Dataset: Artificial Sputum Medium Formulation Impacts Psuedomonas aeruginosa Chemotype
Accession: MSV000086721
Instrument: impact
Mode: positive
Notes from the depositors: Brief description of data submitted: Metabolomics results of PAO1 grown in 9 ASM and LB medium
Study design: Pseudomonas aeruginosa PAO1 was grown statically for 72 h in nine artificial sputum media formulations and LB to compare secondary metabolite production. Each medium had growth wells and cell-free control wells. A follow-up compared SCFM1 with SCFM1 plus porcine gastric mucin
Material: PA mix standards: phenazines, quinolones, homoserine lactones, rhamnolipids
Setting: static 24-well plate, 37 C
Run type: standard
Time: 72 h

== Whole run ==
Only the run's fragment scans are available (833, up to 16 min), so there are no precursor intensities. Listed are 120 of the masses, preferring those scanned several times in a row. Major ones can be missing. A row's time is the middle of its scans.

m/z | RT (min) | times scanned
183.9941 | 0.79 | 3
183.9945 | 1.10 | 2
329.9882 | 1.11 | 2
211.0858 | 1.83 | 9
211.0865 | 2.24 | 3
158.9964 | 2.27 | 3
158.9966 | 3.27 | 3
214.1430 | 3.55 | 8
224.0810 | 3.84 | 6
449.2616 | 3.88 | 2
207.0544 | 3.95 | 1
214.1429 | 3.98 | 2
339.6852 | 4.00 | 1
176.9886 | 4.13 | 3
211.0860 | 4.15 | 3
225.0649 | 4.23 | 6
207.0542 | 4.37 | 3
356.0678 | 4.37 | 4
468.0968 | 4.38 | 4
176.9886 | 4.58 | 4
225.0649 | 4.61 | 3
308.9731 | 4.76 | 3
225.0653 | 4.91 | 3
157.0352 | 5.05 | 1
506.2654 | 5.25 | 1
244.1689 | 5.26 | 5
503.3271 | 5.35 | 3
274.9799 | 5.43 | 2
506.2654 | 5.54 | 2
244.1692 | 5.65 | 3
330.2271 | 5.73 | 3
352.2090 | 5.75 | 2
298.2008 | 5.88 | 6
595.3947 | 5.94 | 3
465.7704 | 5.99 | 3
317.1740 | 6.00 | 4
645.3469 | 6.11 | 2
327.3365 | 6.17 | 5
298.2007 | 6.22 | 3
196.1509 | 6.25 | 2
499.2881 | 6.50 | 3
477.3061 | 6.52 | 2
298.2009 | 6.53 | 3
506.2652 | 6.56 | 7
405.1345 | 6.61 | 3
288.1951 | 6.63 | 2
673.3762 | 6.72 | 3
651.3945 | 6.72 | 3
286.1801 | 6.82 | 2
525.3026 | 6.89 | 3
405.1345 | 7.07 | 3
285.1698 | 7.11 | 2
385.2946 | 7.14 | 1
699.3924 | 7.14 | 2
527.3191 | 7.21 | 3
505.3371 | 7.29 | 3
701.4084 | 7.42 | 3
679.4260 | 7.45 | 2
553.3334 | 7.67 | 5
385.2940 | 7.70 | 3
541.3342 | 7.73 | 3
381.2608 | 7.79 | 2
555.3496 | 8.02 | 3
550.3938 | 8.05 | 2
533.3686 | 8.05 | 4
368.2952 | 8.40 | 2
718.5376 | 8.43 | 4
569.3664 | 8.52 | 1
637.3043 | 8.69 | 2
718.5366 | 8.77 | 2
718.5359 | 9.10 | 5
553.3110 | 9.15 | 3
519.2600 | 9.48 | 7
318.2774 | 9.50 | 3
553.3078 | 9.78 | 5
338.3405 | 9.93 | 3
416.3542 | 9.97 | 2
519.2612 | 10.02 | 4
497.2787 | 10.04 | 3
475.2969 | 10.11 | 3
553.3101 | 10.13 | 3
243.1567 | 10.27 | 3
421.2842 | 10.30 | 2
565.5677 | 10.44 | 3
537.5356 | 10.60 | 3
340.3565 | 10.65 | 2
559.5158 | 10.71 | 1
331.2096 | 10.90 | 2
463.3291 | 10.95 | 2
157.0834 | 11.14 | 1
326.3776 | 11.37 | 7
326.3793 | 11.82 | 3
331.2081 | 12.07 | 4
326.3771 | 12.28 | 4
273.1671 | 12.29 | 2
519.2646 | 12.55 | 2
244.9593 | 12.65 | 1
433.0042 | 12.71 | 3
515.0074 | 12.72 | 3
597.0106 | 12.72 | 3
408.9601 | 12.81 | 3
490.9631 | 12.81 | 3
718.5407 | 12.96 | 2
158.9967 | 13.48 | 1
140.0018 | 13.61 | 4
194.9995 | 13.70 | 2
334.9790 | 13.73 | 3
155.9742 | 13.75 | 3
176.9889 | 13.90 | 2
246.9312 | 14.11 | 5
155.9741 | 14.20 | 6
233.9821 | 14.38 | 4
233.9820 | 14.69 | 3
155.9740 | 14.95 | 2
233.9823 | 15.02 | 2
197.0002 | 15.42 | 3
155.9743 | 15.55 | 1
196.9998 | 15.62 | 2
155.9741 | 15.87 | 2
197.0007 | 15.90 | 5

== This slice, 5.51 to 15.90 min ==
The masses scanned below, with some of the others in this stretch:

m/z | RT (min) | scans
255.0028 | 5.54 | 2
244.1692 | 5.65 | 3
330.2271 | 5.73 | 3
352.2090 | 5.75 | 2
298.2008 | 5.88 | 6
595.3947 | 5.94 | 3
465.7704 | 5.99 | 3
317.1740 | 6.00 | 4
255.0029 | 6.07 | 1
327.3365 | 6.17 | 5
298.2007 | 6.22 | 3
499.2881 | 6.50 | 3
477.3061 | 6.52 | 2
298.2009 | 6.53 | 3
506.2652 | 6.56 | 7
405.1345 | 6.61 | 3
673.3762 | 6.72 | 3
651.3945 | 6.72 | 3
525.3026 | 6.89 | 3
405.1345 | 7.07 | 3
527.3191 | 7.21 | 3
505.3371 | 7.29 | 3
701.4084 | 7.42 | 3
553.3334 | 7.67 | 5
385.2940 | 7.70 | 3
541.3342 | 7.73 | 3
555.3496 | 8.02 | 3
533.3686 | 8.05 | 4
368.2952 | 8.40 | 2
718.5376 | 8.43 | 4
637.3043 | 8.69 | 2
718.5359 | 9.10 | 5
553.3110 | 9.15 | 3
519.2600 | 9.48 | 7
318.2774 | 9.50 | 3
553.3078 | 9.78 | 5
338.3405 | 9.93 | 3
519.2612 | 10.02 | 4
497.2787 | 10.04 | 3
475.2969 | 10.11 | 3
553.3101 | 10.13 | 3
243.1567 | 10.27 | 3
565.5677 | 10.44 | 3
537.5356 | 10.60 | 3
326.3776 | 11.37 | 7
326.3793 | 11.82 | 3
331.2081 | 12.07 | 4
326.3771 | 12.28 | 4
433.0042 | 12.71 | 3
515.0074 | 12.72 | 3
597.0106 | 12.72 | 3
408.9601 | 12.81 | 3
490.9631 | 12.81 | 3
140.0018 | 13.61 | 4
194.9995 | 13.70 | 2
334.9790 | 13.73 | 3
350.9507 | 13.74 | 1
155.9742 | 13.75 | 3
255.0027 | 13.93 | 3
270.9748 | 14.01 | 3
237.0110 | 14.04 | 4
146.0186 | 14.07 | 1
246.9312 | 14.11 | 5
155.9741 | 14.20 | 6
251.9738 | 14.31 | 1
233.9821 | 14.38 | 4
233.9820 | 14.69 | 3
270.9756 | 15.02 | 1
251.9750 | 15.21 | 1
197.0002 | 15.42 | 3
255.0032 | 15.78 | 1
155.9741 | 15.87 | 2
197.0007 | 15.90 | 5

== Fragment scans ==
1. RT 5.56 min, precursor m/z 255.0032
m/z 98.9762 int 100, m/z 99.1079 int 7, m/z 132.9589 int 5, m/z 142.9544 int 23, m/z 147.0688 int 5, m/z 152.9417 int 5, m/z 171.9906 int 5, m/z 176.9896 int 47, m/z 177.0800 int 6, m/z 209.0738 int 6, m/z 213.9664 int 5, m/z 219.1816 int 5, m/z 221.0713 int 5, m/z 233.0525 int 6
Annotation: Reads as inorganic or metal-containing ion. Estimated probability 0.80.

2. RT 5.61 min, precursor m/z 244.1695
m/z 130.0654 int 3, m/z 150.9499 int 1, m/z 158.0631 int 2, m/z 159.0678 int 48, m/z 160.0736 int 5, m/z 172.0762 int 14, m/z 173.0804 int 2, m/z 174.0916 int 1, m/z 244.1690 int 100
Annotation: C16H21NO, seen as [M+H]+; assigned to HHQ, CCCCCCCc1cc(=O)c2ccccc2[nH]1. Estimated probability 0.99.
Structure candidates for C16H21NO [M+H]+, most likely first:
HHQ, CCCCCCCc1cc(=O)c2ccccc2[nH]1: 0.99
something else: 0.01
Peak assignments:
244.1690 C16H22NO+ (precursor)
172.0762 C11H10NO+ (piece *CCc1cc(=O)c2ccccc2[nH]1)
159.0678 C10H9NO+•
130.0654 C9H8N+

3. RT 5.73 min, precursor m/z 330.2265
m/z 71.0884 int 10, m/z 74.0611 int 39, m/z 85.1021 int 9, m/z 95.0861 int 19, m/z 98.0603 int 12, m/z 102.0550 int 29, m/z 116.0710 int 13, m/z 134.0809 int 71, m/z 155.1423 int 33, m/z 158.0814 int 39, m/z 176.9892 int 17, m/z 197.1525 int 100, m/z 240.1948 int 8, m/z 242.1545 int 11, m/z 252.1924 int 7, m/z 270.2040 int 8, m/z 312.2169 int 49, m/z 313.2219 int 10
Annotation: C17H32NO5+; most likely C17H31NO5 as [M+H]+. No structure assigned. Estimated probability 0.74.
Peak assignments:
312.2169 C17H30NO4+ loss of H2O
242.1545 C16H20NO+
158.0814 C7H12NO3+
155.1423 C10H19O+
134.0809 C5H12NO3+
116.0710 C5H10NO2+
102.0550 C4H8NO2+
98.0603 C5H8NO+
95.0861 C7H11+
85.1021 C6H13+

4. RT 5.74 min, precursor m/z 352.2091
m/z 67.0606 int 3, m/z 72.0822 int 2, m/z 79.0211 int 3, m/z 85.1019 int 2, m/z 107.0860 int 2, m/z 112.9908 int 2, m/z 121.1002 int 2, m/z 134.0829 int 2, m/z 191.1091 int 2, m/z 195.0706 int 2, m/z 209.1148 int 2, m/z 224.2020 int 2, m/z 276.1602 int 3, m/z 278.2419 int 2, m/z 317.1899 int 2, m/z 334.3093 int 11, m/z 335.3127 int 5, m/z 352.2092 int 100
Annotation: Appears at about the same time as scan 3, and the two masses fit one molecule, C17H31NO5, as [M+H]+ there and [M+Na]+ here. That would make the ion C17H31NNaO5+.

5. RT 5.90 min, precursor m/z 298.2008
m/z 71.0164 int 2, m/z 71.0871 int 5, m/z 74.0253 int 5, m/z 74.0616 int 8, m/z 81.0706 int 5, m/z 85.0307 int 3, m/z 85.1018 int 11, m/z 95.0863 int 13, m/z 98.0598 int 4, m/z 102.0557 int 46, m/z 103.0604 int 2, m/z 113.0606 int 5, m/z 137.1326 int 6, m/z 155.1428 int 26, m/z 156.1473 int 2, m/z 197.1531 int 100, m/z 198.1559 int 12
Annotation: C16H27NO4, seen as [M+H]+; assigned to 3-oxo-C12 homoserine lactone, CCCCCCCCCC(=O)CC(=O)NC1CCOC1=O. Estimated probability 1.00. Likely class: Carboxylic acids and derivatives.
Structure candidates for C16H27NO4 [M+H]+, most likely first:
3-oxo-C12 homoserine lactone, CCCCCCCCCC(=O)CC(=O)NC1CCOC1=O: 1.00
something else: 0.00
Peak assignments:
197.1531 C12H21O2+ (piece *C(=O)CC(=O)CCCCCCCCC)
155.1428 C10H19O+ (piece *C(=O)CCCCCCCCC)
137.1326 C10H17+
113.0606 C6H9O2+
102.0557 C4H8NO2+ (piece *NC1CCOC1=O)
98.0598 C5H8NO+
95.0863 C7H11+
85.1018 C6H13+ (piece *CCCCCC)
81.0706 C6H9+

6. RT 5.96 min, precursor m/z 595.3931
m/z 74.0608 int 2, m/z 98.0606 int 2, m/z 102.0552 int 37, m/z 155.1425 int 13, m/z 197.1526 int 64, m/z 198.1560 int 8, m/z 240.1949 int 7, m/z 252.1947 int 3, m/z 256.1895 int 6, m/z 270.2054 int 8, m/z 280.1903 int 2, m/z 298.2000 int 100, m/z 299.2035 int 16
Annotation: Appears at about the same time as scan 5, and together they fit one molecule, C16H27NO4, as [M+H]+ there and [2M+H]+ here. So this ion is probably C32H55N2O8+.

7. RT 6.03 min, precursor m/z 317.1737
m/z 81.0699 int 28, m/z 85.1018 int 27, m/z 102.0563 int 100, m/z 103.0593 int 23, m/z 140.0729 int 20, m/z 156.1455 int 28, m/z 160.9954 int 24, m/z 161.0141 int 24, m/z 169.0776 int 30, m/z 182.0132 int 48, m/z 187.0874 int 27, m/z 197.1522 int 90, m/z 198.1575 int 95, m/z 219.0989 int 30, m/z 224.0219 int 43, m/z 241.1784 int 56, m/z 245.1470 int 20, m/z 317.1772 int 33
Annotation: Tentative composition C19H25O4+. The call may need more than this one scan. Much of the strong signal is not assigned to this ion.

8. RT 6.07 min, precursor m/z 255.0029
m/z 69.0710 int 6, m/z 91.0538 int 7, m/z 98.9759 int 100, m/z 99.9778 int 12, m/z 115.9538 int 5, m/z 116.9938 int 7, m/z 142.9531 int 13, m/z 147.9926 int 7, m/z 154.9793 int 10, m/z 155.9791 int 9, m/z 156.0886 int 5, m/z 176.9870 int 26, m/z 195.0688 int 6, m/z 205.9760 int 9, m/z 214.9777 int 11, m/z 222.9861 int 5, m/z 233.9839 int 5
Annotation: Reads as inorganic or metal-containing ion. Estimated probability 0.65.

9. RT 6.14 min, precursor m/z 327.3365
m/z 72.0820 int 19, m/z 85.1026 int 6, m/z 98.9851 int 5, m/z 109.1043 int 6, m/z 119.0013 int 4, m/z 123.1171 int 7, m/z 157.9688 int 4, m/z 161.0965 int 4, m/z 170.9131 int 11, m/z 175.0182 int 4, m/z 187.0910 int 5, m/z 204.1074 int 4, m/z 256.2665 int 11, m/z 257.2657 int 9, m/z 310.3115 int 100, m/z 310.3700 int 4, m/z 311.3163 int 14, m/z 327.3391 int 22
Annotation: C20H43N2O+; most likely C20H42N2O as [M+H]+. No structure assigned. Estimated probability 0.85.
Structure candidates for C20H42N2O [M+H]+, most likely first:
N-(2-aminoethyl)octadecanamide, CCCCCCCCCCCCCCCCCC(=O)NCCN: 0.12
palmitoylputrescine, CCCCCCCCCCCCCCCC(=O)NCCCCN: 0.11
something else: 0.77
Peak assignments:
327.3391 C20H43N2O+ (precursor)
310.3115 C20H40NO+ loss of NH3
123.1171 C9H15+

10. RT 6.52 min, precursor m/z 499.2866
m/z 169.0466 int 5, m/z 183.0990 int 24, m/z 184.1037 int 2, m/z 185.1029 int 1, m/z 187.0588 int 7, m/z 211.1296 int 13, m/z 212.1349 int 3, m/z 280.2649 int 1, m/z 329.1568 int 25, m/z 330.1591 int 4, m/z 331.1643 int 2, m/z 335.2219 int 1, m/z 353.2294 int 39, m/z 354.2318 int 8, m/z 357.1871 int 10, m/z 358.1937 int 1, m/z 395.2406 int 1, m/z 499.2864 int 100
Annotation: Tentatively CCCCCCCC(CC(=O)O)OC(=O)CC(CCCCC)OC1OC(C)C(O)C(O)C1O or a related isomer (C24H44O9, [M+Na]+). Estimated probability 0.52.
Structure candidates for C24H44O9 [M+Na]+, most likely first:
CCCCCCCC(CC(=O)O)OC(=O)CC(CCCCC)OC1OC(C)C(O)C(O)C1O: 0.14
CCCCCCCC(CC(=O)OC(CCCCC)CC(=O)O)OC1OC(C)C(O)C(O)C1O (in silico): 0.05
something else: 0.81
Peak assignments:
499.2864 C24H44NaO9+ (precursor)
357.1871 C16H30NaO7+
353.2294 C18H34NaO5+
329.1568 C14H26NaO7+
211.1296 C10H20NaO3+
183.0990 C8H16NaO3+
169.0466 C6H10NaO4+

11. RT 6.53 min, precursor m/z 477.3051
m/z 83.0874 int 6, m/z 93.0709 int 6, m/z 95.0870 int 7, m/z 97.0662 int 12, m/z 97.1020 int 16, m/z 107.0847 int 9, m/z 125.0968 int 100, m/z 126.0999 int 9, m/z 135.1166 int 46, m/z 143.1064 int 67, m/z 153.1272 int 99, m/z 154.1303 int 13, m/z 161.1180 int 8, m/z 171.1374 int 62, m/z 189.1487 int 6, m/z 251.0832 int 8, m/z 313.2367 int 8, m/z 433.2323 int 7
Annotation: Comes out with scan 10, and the two masses fit one molecule, C24H44O9, as [M+Na]+ there and [M+H]+ here. The ion is then C24H45O9+.
Structure candidates for C24H44O9 [M+H]+, most likely first:
CCCCCCCC(CC(=O)O)OC(=O)CC(CCCCC)OC1OC(C)C(O)C(O)C1O: 0.18
CCCCCCCC(CC(=O)OC(CCCCC)CC(=O)O)OC1OC(C)C(O)C(O)C1O (in silico): 0.07
something else: 0.75
Peak assignments:
313.2367 C18H33O4+
189.1487 C10H21O3+
171.1374 C10H19O2+
161.1180 C8H17O3+
153.1272 C10H17O+
143.1064 C8H15O2+
135.1166 C10H15+
125.0968 C8H13O+
107.0847 C8H11+
97.1020 C7H13+

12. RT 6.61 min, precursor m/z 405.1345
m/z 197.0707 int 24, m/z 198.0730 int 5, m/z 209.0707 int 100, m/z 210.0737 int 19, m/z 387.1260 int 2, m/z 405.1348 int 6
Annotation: No annotation.

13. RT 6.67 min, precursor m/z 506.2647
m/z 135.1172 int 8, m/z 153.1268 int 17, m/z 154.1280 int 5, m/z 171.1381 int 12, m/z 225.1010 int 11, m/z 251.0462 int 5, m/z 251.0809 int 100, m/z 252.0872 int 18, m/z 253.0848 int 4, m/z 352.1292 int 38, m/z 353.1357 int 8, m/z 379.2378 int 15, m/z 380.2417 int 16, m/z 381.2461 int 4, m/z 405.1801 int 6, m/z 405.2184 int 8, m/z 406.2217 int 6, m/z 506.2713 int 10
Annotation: No confident match or formula.

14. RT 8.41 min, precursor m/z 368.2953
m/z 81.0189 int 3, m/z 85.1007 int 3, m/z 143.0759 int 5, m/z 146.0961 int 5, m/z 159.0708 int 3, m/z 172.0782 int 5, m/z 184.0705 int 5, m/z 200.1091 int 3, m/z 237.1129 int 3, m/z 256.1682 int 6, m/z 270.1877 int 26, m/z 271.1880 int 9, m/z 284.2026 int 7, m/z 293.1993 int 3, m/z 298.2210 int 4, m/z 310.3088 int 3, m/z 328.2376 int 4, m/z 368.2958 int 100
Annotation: Unassigned.

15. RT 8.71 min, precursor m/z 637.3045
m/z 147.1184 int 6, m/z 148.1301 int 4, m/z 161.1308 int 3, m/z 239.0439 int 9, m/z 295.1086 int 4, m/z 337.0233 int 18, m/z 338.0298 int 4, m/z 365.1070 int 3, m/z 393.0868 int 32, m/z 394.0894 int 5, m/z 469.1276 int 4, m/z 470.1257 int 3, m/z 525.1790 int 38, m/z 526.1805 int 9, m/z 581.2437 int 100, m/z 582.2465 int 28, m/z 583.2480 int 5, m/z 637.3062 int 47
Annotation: Tentative composition C33H51O8P2+. Estimated probability 0.58.
Structure candidates for C33H50O8P2 [M+H]+, most likely first:
CC(C)(C)c1ccc(OP2(=O)OCC3(CO2)COP(=O)(Oc2ccc(C(C)(C)C)cc2C(C)(C)C)OC3)c(C(C)(C)C)c1: 0.47
something else: 0.53
Peak assignments:
637.3062 C33H51O8P2+ (precursor)
581.2437 C29H43O8P2+ loss of C4H8
525.1790 C25H35O8P2+
393.0868 C15H23O8P2+
337.0233 C11H15O8P2+
295.1086 C15H20O4P+
239.0439 C4H17O7P2+

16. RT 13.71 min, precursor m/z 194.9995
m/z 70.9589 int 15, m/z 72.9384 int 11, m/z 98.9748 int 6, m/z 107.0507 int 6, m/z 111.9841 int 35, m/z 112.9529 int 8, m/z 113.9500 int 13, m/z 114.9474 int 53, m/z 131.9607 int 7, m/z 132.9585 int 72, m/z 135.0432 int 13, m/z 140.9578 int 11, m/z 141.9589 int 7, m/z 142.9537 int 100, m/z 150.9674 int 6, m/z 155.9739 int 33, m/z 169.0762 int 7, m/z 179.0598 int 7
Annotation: Reads as inorganic or metal-containing ion. Estimated probability 0.80.

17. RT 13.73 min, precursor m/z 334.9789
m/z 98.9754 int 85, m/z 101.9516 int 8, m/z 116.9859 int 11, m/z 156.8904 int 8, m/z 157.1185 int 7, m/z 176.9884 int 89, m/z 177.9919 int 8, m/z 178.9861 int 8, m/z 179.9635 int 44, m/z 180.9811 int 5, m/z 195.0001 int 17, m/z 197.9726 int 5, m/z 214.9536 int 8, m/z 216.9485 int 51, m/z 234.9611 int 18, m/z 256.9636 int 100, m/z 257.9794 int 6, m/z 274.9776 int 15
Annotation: Reads as inorganic or metal-containing ion. Estimated probability 0.80.

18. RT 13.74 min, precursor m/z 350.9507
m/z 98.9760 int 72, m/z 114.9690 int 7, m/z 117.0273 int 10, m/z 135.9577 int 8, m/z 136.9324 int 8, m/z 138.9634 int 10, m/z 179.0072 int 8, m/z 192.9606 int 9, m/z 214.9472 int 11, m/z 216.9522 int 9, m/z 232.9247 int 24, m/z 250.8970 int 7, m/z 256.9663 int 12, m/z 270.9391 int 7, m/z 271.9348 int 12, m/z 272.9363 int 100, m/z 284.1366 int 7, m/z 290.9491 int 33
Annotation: Reads as inorganic or metal-containing ion. Estimated probability 0.65.

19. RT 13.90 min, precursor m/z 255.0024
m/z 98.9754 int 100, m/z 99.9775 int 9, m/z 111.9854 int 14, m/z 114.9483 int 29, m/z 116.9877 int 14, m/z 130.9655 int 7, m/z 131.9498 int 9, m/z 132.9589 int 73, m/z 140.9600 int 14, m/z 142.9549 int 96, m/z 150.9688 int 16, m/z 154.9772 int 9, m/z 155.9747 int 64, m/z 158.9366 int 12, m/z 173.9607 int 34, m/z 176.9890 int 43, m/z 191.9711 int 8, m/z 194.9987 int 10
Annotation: Reads as inorganic or metal-containing ion. Estimated probability 0.80.

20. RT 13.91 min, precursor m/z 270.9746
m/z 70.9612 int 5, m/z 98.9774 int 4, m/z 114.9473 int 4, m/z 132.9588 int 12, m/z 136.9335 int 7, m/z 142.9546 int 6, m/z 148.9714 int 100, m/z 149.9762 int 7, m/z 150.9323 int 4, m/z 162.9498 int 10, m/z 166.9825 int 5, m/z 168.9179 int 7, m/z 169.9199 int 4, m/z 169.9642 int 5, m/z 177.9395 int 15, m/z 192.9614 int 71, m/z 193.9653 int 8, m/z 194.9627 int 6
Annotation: Reads as inorganic or metal-containing ion. Estimated probability 0.80.

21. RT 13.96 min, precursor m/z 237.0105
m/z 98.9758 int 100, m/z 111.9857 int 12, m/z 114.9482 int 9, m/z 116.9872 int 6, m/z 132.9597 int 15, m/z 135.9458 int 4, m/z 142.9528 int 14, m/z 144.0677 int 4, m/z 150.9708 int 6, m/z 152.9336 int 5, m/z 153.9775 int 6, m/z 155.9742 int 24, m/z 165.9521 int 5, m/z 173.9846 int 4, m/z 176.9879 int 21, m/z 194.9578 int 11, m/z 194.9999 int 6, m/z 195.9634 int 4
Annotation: Reads as inorganic or metal-containing ion. Estimated probability 0.80.

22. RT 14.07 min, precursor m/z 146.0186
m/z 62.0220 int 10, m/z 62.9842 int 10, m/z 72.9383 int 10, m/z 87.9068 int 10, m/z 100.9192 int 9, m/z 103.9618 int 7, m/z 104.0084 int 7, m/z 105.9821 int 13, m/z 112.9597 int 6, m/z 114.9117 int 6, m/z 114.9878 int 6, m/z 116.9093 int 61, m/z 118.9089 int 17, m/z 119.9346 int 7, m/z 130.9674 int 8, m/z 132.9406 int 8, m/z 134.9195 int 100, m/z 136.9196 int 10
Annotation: Reads as inorganic or metal-containing ion. Estimated probability 0.65.

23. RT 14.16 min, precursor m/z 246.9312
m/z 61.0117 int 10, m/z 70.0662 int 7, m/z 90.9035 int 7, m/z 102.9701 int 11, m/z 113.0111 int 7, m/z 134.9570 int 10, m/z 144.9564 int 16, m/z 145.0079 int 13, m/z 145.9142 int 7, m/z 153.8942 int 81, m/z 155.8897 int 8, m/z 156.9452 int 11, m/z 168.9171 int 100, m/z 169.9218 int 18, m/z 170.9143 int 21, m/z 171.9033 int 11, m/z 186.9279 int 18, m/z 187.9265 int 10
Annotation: Reads as inorganic or metal-containing ion. Estimated probability 0.65.

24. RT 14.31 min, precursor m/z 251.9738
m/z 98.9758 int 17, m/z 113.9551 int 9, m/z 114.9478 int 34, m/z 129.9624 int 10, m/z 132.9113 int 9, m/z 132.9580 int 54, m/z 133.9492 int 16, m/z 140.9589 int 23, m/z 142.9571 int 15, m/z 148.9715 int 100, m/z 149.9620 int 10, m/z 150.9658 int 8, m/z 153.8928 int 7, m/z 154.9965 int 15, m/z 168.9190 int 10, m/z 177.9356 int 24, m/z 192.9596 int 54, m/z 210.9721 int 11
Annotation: Reads as inorganic or metal-containing ion. Estimated probability 0.65.

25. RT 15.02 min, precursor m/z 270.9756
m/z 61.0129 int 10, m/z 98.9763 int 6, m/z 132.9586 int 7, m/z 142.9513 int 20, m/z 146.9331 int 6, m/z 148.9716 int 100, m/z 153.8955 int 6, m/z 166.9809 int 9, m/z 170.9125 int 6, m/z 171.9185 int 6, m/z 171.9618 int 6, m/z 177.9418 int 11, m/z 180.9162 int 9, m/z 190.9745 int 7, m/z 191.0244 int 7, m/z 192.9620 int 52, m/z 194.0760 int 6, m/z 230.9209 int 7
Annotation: Reads as inorganic or metal-containing ion. Estimated probability 0.80.

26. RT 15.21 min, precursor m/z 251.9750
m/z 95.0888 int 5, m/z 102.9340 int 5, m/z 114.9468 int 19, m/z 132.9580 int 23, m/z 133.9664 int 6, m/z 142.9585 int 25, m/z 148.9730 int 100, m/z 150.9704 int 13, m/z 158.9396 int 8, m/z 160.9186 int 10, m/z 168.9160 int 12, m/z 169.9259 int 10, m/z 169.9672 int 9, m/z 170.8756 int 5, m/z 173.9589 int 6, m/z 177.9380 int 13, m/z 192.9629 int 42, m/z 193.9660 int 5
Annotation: Reads as inorganic or metal-containing ion. Estimated probability 0.65.

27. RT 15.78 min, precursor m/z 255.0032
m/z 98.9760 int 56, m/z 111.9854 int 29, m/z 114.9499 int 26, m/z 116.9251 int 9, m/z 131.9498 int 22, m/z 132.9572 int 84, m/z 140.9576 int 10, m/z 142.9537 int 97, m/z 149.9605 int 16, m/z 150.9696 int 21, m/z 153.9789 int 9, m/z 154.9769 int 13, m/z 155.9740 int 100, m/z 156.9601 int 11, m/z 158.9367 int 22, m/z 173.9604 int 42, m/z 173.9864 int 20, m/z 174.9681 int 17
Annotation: Reads as inorganic or metal-containing ion. Estimated probability 0.80.

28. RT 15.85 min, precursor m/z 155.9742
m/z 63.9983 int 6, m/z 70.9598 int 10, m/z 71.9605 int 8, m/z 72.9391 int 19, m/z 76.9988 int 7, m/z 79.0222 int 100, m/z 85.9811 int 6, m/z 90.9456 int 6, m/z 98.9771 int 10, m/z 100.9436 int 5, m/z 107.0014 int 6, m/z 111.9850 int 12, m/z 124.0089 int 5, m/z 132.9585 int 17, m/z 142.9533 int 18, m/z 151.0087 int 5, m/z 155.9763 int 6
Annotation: Reads as inorganic or metal-containing ion. Estimated probability 0.80.

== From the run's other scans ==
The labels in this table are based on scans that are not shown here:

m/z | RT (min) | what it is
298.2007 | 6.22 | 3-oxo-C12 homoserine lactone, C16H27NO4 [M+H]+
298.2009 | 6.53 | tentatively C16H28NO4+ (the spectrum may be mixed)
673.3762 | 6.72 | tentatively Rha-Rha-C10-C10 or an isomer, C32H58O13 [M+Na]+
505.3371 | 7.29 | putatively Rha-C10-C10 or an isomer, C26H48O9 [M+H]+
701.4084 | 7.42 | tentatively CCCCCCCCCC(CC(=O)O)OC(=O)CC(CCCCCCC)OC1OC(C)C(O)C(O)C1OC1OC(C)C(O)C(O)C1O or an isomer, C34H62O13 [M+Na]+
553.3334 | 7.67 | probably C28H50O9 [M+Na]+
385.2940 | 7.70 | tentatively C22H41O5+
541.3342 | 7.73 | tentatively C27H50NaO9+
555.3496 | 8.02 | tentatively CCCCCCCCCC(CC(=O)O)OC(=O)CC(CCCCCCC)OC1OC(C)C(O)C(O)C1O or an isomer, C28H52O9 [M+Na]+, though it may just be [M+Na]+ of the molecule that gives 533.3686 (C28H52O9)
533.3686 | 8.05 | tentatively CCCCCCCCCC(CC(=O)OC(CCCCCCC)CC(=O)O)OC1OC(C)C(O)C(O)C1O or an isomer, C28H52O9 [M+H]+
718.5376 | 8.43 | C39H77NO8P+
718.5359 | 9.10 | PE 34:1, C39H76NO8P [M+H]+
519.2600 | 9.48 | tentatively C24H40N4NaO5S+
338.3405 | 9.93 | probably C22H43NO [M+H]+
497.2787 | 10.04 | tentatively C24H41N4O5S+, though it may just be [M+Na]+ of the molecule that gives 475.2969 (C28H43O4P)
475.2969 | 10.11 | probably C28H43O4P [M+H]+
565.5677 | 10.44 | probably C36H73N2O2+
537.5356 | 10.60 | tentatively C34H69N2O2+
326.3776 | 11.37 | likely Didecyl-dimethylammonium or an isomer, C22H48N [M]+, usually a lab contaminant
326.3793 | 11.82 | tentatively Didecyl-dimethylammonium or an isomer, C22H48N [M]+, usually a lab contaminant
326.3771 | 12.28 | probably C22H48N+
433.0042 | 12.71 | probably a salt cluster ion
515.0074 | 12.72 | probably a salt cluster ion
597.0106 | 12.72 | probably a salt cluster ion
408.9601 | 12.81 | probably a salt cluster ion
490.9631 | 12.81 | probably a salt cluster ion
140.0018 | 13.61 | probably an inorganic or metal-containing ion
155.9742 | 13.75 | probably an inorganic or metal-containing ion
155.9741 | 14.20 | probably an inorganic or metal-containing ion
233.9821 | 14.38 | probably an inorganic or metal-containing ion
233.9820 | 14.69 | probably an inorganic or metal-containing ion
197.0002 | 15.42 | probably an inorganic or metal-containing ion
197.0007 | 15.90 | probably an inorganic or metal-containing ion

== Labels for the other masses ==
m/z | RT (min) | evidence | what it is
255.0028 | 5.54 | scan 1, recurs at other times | probably an inorganic or metal-containing ion (perhaps background, or a peak's tail)
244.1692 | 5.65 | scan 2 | HHQ, C16H21NO [M+H]+
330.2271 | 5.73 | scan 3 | probably C17H31NO5 [M+H]+
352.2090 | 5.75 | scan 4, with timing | probably [M+Na]+ of the molecule that gives 330.2271 (C17H31NO5)
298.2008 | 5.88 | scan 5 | 3-oxo-C12 homoserine lactone, C16H27NO4 [M+H]+
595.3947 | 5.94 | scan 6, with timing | probably [2M+H]+ of the molecule that gives 298.2008 (3-oxo-C12 homoserine lactone)
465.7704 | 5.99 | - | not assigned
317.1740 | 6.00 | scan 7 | tentatively C19H25O4+ (the spectrum may be mixed)
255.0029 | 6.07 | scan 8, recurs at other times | probably an inorganic or metal-containing ion (perhaps background, or a peak's tail)
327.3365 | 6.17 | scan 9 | probably C20H42N2O [M+H]+
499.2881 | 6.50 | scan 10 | tentatively CCCCCCCC(CC(=O)O)OC(=O)CC(CCCCC)OC1OC(C)C(O)C(O)C1O or an isomer, C24H44O9 [M+Na]+
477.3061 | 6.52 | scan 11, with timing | probably [M+H]+ of the molecule that gives 499.2881 (C24H44O9)
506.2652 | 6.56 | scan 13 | not assigned
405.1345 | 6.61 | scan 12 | not assigned
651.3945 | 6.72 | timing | probably [M+H]+ of the molecule that gives 673.3762 (tentatively Rha-Rha-C10-C10 or an isomer)
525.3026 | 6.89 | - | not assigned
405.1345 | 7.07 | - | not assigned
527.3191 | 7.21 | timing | probably [M+Na]+ of the molecule that gives 505.3371 (putatively Rha-C10-C10 or an isomer)
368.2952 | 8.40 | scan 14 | not assigned
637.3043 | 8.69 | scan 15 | tentatively C33H51O8P2+
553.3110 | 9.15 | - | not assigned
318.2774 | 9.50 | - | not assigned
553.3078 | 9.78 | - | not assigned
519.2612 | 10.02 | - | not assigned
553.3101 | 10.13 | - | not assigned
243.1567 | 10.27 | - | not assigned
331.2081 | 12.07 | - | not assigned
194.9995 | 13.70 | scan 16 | probably an inorganic or metal-containing ion
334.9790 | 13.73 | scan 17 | probably an inorganic or metal-containing ion
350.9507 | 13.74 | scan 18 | probably an inorganic or metal-containing ion
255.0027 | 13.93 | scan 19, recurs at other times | probably an inorganic or metal-containing ion (perhaps background, or a peak's tail)
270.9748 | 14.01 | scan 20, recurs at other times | probably an inorganic or metal-containing ion (perhaps background, or a peak's tail)
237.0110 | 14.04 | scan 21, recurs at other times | probably an inorganic or metal-containing ion (perhaps background, or a peak's tail)
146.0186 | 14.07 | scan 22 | probably an inorganic or metal-containing ion
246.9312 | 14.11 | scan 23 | probably an inorganic or metal-containing ion
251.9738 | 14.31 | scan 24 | probably an inorganic or metal-containing ion
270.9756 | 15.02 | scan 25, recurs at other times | probably an inorganic or metal-containing ion (perhaps background, or a peak's tail)
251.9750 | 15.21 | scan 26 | probably an inorganic or metal-containing ion
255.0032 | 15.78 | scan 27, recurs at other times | probably an inorganic or metal-containing ion (perhaps background, or a peak's tail)
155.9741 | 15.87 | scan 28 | probably an inorganic or metal-containing ion

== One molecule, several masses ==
- At 5.73 min, 2 masses probably come from one molecule, C17H31NO5: 330.2271 [M+H]+ and 352.2090 [M+Na]+.
- At 5.88 min, 2 masses probably come from one molecule, 3-oxo-C12 homoserine lactone (C16H27NO4): 298.2008 [M+H]+ and 595.3947 [2M+H]+.
- At 6.50 min, 2 masses probably come from one molecule, tentatively CCCCCCCC(CC(=O)O)OC(=O)CC(CCCCC)OC1OC(C)C(O)C(O)C1O or an isomer (C24H44O9): 499.2881 [M+Na]+ and 477.3061 [M+H]+.
- At 6.72 min, 2 masses probably come from one molecule, tentatively Rha-Rha-C10-C10 or an isomer (C32H58O13): 673.3762 [M+Na]+ and 651.3945 [M+H]+.
- At 7.29 min, 2 masses probably come from one molecule, putatively Rha-C10-C10 or an isomer (C26H48O9): 505.3371 [M+H]+ and 527.3191 [M+Na]+.